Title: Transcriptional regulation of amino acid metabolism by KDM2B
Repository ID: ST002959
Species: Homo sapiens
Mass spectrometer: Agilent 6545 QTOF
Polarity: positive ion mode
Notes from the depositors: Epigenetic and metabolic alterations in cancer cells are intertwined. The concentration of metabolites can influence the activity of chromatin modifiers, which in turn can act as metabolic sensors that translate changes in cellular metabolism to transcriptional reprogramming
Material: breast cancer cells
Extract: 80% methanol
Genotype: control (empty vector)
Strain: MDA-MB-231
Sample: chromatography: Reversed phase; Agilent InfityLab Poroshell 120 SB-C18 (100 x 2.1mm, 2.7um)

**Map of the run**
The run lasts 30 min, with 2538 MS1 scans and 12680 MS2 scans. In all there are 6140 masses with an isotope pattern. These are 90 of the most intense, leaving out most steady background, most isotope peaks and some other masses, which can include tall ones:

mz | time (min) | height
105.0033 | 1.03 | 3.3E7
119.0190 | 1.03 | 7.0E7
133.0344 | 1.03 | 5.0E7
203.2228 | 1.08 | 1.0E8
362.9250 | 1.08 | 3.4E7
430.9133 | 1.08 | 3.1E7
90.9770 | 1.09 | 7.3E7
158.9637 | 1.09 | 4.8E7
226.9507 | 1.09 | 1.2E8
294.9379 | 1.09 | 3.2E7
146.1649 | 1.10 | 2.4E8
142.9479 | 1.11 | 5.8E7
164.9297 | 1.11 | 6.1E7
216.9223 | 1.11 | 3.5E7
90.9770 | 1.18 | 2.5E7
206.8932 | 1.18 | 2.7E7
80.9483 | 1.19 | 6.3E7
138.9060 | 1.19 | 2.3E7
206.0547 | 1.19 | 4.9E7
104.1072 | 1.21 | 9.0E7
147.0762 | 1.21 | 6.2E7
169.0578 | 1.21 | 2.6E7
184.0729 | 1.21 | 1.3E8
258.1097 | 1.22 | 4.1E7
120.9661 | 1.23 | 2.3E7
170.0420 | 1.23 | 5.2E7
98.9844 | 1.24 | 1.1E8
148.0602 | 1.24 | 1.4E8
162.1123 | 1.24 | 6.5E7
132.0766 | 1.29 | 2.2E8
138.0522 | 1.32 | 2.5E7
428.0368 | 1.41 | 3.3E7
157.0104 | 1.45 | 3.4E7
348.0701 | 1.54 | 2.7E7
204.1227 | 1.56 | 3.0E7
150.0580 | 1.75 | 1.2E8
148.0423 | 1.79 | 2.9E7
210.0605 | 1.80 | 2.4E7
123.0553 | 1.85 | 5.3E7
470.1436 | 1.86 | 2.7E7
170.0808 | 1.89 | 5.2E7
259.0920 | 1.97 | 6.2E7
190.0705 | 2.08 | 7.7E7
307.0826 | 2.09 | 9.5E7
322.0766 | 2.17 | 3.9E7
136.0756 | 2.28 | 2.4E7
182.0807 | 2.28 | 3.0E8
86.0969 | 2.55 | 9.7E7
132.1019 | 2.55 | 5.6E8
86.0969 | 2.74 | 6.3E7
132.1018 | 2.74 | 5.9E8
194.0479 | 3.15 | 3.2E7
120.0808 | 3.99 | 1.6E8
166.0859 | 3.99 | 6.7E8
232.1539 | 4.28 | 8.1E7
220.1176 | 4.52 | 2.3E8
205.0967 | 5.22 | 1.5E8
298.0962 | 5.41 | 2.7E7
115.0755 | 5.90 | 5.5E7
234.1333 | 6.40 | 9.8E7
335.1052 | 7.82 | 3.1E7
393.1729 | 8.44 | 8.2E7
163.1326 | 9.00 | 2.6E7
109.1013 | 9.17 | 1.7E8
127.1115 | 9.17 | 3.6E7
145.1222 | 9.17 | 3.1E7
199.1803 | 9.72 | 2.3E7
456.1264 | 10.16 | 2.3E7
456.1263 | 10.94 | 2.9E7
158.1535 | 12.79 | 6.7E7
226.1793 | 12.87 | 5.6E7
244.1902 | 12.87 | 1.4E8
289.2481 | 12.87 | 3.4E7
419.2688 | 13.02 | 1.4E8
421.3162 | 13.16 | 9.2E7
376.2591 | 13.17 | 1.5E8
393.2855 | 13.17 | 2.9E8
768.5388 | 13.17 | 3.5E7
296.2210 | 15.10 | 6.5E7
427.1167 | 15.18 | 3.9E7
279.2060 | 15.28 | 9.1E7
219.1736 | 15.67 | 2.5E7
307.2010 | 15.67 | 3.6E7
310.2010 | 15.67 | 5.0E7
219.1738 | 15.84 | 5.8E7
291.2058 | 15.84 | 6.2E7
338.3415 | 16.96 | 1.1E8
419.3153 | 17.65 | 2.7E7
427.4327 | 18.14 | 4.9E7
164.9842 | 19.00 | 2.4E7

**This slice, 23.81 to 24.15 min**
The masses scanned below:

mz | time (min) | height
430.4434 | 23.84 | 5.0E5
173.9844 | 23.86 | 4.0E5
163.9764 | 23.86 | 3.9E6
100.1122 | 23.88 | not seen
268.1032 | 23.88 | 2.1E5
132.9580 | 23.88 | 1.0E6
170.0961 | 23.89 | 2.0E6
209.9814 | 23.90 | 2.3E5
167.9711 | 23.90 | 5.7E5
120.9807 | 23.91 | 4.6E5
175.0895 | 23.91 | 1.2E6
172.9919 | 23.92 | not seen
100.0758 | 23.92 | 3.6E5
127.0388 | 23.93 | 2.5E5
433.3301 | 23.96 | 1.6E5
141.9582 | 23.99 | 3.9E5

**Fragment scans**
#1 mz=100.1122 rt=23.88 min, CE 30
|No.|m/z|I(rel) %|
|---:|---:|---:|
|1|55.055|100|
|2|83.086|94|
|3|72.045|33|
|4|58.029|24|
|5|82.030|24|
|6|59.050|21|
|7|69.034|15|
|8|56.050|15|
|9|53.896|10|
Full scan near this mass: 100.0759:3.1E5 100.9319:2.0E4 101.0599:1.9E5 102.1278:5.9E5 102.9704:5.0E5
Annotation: Ion C6H14N+, likely [M+H]+ of C6H13N; structure open.
Possible structures for C6H13N [M+H]+ (probability):
- Cyclohexylamine, NC1CCCCC1, p=0.43
- none of these, p=0.57
Peak formulas, by exact mass:
- 55.055 C4H7+ (C2H7N lost)
- 56.050 C3H6N+ (C3H8 lost)
- 83.086 C6H11+ (NH3 lost)

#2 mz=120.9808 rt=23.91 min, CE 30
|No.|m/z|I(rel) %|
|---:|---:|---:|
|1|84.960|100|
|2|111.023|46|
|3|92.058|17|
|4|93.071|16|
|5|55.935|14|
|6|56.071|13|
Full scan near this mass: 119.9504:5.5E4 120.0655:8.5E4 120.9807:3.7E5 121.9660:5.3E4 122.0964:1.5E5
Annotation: Probably not a sample metabolite as such: calcium adduct ion, CaC2H4NONa+. This scan alone may not settle the call.

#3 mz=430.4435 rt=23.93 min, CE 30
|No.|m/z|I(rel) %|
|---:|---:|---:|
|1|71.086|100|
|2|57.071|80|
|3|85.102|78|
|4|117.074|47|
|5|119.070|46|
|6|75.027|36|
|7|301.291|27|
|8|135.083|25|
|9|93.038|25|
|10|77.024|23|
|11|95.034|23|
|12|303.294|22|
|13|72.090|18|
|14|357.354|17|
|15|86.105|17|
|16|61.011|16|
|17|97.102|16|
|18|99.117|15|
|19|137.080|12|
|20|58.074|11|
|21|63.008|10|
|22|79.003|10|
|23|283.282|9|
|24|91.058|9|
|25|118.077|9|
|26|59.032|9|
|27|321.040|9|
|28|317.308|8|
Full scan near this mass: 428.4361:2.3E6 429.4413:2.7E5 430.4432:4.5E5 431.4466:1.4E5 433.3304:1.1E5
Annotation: By mass alone: 119.070 C5H11O3+, 99.117 C7H15+, 97.102 C7H13+, 85.102 C6H13+, 77.024 C2H5O3+. Formula: undetermined. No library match.

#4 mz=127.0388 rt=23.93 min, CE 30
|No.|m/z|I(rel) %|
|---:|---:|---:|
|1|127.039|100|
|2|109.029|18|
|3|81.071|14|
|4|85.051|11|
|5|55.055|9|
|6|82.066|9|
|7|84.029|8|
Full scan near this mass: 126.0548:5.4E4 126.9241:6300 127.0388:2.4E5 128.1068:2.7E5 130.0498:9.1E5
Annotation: Ion formula probably C6H7O3+.

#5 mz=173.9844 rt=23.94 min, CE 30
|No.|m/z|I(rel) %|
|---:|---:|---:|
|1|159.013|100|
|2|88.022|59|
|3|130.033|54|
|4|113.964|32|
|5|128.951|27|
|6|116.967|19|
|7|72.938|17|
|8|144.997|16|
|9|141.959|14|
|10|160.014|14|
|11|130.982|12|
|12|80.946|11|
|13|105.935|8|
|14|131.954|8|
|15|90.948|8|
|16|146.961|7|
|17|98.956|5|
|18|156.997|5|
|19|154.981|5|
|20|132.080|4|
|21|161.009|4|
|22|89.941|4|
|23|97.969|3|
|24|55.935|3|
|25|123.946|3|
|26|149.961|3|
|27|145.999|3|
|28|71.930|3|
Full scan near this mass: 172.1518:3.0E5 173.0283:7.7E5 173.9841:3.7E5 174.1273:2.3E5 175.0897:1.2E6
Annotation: Reads as inorganic or metal-containing ion.

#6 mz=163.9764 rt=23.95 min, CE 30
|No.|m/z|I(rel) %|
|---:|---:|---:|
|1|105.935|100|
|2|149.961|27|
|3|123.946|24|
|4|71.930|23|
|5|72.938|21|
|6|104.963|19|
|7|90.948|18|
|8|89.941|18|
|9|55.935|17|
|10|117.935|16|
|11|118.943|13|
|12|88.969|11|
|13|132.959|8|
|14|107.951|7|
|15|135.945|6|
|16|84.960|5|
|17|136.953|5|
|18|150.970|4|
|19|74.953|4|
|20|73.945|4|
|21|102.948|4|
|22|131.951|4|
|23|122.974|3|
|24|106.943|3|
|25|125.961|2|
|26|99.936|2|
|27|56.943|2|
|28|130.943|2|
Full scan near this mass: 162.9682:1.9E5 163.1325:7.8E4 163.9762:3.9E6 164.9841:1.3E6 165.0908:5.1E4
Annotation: Reads as inorganic or metal-containing ion.

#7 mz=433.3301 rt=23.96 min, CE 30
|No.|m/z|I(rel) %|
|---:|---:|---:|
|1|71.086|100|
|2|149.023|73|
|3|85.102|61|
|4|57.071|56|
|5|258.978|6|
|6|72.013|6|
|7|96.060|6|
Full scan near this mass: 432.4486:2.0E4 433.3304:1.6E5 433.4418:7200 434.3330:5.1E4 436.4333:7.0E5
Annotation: Ion C27H45O4+, likely [M+H]+ of C27H44O4; structure open.
Possible structures for C27H44O4 [M+H]+ (probability):
- CC(C)CCCCCCCOC(=O)c1ccccc1C(=O)OCCCCCCC(C)C, p=0.14
- 2-O-decyl 1-O-nonyl benzene-1,2-dicarboxylate, CCCCCCCCCCOC(=O)c1ccccc1C(=O)OCCCCCCCCC, p=0.09
- none of these, p=0.77
Peak formulas, by exact mass:
- 57.071 C4H9+
- 71.086 C5H11+
- 85.102 C6H13+
- 149.023 C8H5O3+

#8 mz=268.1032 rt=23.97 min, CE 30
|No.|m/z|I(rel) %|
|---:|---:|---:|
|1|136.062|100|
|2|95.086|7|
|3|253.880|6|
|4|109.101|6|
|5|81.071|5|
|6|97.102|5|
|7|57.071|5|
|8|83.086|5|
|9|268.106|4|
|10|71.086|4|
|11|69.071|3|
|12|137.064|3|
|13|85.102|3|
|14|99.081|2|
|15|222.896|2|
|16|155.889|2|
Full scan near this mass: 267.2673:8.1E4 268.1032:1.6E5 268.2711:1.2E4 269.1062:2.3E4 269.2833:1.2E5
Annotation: [M+H]+ of C10H13N5O4; best candidate, uncertain: Adenosine, Nc1ncnc2c1ncn2C1OC(CO)C(O)C1O. Likely class: Purine nucleosides.
Possible structures for C10H13N5O4 [M+H]+ (probability):
- Adenosine, Nc1ncnc2c1ncn2C1OC(CO)C(O)C1O, p=0.54
- none of these, p=0.46
Peak formulas, by exact mass:
- 57.071 C4H9+
- 81.071 C6H9+ (C4H5N5O4 lost)
- 83.086 C6H11+ (C4H3N5O4 lost)
- 95.086 C7H11+ (C3H3N5O4 lost)
- 97.102 C7H13+ (C3HN5O4 lost)
- 136.062 C5H6N5+ (C5H8O4 lost)
- 268.106 C10H14N5O4+ precursor

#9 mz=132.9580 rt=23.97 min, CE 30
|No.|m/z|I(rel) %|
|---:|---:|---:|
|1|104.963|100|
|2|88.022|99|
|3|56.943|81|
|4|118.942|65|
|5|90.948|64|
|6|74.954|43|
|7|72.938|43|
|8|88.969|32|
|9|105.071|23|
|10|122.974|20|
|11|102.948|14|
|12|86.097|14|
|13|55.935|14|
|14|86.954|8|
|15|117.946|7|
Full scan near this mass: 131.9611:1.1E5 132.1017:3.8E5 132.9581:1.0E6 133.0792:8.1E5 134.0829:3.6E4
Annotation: Reads as inorganic or metal-containing ion.

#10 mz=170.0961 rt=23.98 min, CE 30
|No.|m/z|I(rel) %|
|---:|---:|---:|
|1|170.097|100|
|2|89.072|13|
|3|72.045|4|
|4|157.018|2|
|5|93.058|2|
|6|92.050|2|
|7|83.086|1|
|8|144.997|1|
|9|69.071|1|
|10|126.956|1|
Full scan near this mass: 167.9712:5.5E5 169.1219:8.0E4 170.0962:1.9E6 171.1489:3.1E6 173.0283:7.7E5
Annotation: Composition C12H12N+; not identified further.

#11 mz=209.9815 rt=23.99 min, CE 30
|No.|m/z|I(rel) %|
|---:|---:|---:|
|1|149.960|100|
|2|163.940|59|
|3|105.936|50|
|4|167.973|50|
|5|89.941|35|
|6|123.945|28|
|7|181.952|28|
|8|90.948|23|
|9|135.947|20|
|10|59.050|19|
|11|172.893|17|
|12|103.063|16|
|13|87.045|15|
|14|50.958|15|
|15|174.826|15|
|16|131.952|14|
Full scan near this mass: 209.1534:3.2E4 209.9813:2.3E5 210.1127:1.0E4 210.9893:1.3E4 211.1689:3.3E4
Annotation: Reads as inorganic or metal-containing ion.

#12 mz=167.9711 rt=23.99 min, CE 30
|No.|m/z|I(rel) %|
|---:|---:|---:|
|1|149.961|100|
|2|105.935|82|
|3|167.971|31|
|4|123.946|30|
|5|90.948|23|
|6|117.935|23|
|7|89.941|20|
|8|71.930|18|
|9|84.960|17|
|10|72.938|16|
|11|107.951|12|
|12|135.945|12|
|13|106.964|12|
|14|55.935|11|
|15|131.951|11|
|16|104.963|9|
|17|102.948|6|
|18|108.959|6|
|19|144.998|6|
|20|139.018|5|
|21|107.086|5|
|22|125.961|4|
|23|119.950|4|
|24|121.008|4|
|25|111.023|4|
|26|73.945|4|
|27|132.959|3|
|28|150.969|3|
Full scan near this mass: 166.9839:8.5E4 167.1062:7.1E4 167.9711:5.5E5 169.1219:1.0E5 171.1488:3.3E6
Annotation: Reads as inorganic or metal-containing ion.

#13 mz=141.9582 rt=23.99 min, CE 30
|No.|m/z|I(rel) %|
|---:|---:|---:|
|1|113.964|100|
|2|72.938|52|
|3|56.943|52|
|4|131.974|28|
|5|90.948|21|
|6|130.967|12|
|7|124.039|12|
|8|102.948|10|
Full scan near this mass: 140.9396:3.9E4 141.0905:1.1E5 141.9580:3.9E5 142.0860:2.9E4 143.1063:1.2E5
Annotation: Reads as inorganic or metal-containing ion.

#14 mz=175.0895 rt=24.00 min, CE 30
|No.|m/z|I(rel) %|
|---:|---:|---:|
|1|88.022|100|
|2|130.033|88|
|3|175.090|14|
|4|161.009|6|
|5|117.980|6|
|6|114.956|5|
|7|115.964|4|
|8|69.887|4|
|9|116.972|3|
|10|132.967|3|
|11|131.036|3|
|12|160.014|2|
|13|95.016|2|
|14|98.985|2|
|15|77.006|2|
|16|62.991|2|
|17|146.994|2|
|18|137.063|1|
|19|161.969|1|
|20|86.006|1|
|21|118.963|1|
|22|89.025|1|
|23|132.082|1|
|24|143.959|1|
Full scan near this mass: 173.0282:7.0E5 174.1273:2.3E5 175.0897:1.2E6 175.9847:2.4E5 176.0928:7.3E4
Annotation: Ion C7H15N2OS+, likely [M+H]+ of C7H14N2OS; structure open.
Possible structures for C7H14N2OS [M+H]+ (probability):
- N,N-dimethylmorpholine-4-carbothioamide, CN(C)C(=S)N1CCOCC1, p=0.36
- none of these, p=0.64
Peak formulas, by exact mass:
- 88.022 C3H6NS+ (C4H9NO lost)
- 130.033 C5H8NOS+ (C2H7N lost)
- 175.090 C7H15N2OS+ precursor

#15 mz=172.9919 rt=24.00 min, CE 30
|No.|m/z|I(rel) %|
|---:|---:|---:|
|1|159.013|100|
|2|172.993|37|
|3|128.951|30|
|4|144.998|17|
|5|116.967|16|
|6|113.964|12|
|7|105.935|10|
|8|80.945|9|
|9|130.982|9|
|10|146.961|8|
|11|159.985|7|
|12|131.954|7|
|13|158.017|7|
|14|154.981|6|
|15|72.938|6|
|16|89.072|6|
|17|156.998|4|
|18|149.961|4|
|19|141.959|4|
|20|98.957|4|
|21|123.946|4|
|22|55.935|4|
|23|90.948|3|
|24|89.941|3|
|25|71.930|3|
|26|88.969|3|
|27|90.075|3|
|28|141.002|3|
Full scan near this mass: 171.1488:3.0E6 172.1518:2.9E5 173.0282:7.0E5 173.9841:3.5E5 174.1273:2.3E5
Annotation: Reads as inorganic or metal-containing ion.

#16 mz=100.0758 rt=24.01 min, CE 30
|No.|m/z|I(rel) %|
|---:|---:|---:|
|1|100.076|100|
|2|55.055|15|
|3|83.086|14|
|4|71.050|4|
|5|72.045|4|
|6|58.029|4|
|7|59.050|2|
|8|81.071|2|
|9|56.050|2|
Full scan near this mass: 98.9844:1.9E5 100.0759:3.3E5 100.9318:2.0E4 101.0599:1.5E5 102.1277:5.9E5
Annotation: Composition C5H10NO+; not identified further. Possibly formed in the source.
Peak formulas, by exact mass:
- 55.055 C4H7+ (CH3NO lost)
- 56.050 C3H6N+ (C2H4O lost)
- 58.029 C2H4NO+ (C3H6 lost)
- 59.050 C3H7O+ (C2H3N lost)
- 71.050 C4H7O+ (CH3N lost)
- 72.045 C3H6NO+ (C2H4 lost)
- 100.076 C5H10NO+ precursor

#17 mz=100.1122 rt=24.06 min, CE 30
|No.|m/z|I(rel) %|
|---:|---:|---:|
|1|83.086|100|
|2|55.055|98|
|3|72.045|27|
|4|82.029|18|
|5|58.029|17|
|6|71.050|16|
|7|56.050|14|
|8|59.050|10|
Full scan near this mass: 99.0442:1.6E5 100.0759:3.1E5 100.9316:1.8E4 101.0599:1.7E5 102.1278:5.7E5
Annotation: Ion C6H14N+, likely [M+H]+ of C6H13N; structure open.
Possible structures for C6H13N [M+H]+ (probability):
- Cyclohexylamine, NC1CCCCC1, p=0.43
- none of these, p=0.57
Peak formulas, by exact mass:
- 55.055 C4H7+ (C2H7N lost)
- 56.050 C3H6N+ (C3H8 lost)
- 83.086 C6H11+ (NH3 lost)

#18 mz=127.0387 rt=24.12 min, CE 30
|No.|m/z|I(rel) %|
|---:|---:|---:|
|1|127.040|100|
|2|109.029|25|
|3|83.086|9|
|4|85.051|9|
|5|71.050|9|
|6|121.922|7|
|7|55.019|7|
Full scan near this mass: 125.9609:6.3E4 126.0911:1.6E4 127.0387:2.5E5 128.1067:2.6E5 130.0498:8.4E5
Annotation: Composition C6H7O3+; not identified further.
Peak formulas, by exact mass:
- 55.019 C3H3O+ (C3H4O2 lost)
- 71.050 C4H7O+ (C2O2 lost)
- 109.029 C6H5O2+ (H2O lost)
- 127.040 C6H7O3+ precursor

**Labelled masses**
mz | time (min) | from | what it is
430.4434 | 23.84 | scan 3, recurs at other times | unknown (perhaps background, or a peak's tail)
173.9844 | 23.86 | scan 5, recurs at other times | probably an inorganic or metal-containing ion (perhaps background, or a peak's tail)
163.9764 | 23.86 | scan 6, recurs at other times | probably an inorganic or metal-containing ion (perhaps background, or a peak's tail)
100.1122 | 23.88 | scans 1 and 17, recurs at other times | probably C6H13N [M+H]+ (not in the survey scan, so doubtful) (perhaps background, or a peak's tail)
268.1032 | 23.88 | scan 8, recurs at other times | tentatively Adenosine, C10H13N5O4 [M+H]+ (perhaps background, or a peak's tail)
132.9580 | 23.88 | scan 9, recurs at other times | probably an inorganic or metal-containing ion (perhaps background, or a peak's tail)
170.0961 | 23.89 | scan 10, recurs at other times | probably C12H12N+ (perhaps background, or a peak's tail)
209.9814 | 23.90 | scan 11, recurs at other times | probably an inorganic or metal-containing ion (perhaps background, or a peak's tail)
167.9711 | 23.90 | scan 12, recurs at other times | probably an inorganic or metal-containing ion (perhaps background, or a peak's tail)
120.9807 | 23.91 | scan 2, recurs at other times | probably a calcium adduct ion (perhaps background, or a peak's tail)
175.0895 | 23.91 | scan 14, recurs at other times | probably C7H14N2OS [M+H]+ (perhaps background, or a peak's tail)
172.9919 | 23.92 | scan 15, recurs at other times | probably an inorganic or metal-containing ion (not in the survey scan, so doubtful) (perhaps background, or a peak's tail)
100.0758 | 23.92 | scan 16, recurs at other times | probably C5H10NO+ (perhaps background, or a peak's tail)
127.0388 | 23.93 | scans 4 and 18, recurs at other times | tentatively C6H7O3+ (perhaps background, or a peak's tail)
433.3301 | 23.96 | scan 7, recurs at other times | probably C27H44O4 [M+H]+ (perhaps background, or a peak's tail)
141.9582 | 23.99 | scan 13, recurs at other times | probably an inorganic or metal-containing ion (perhaps background, or a peak's tail)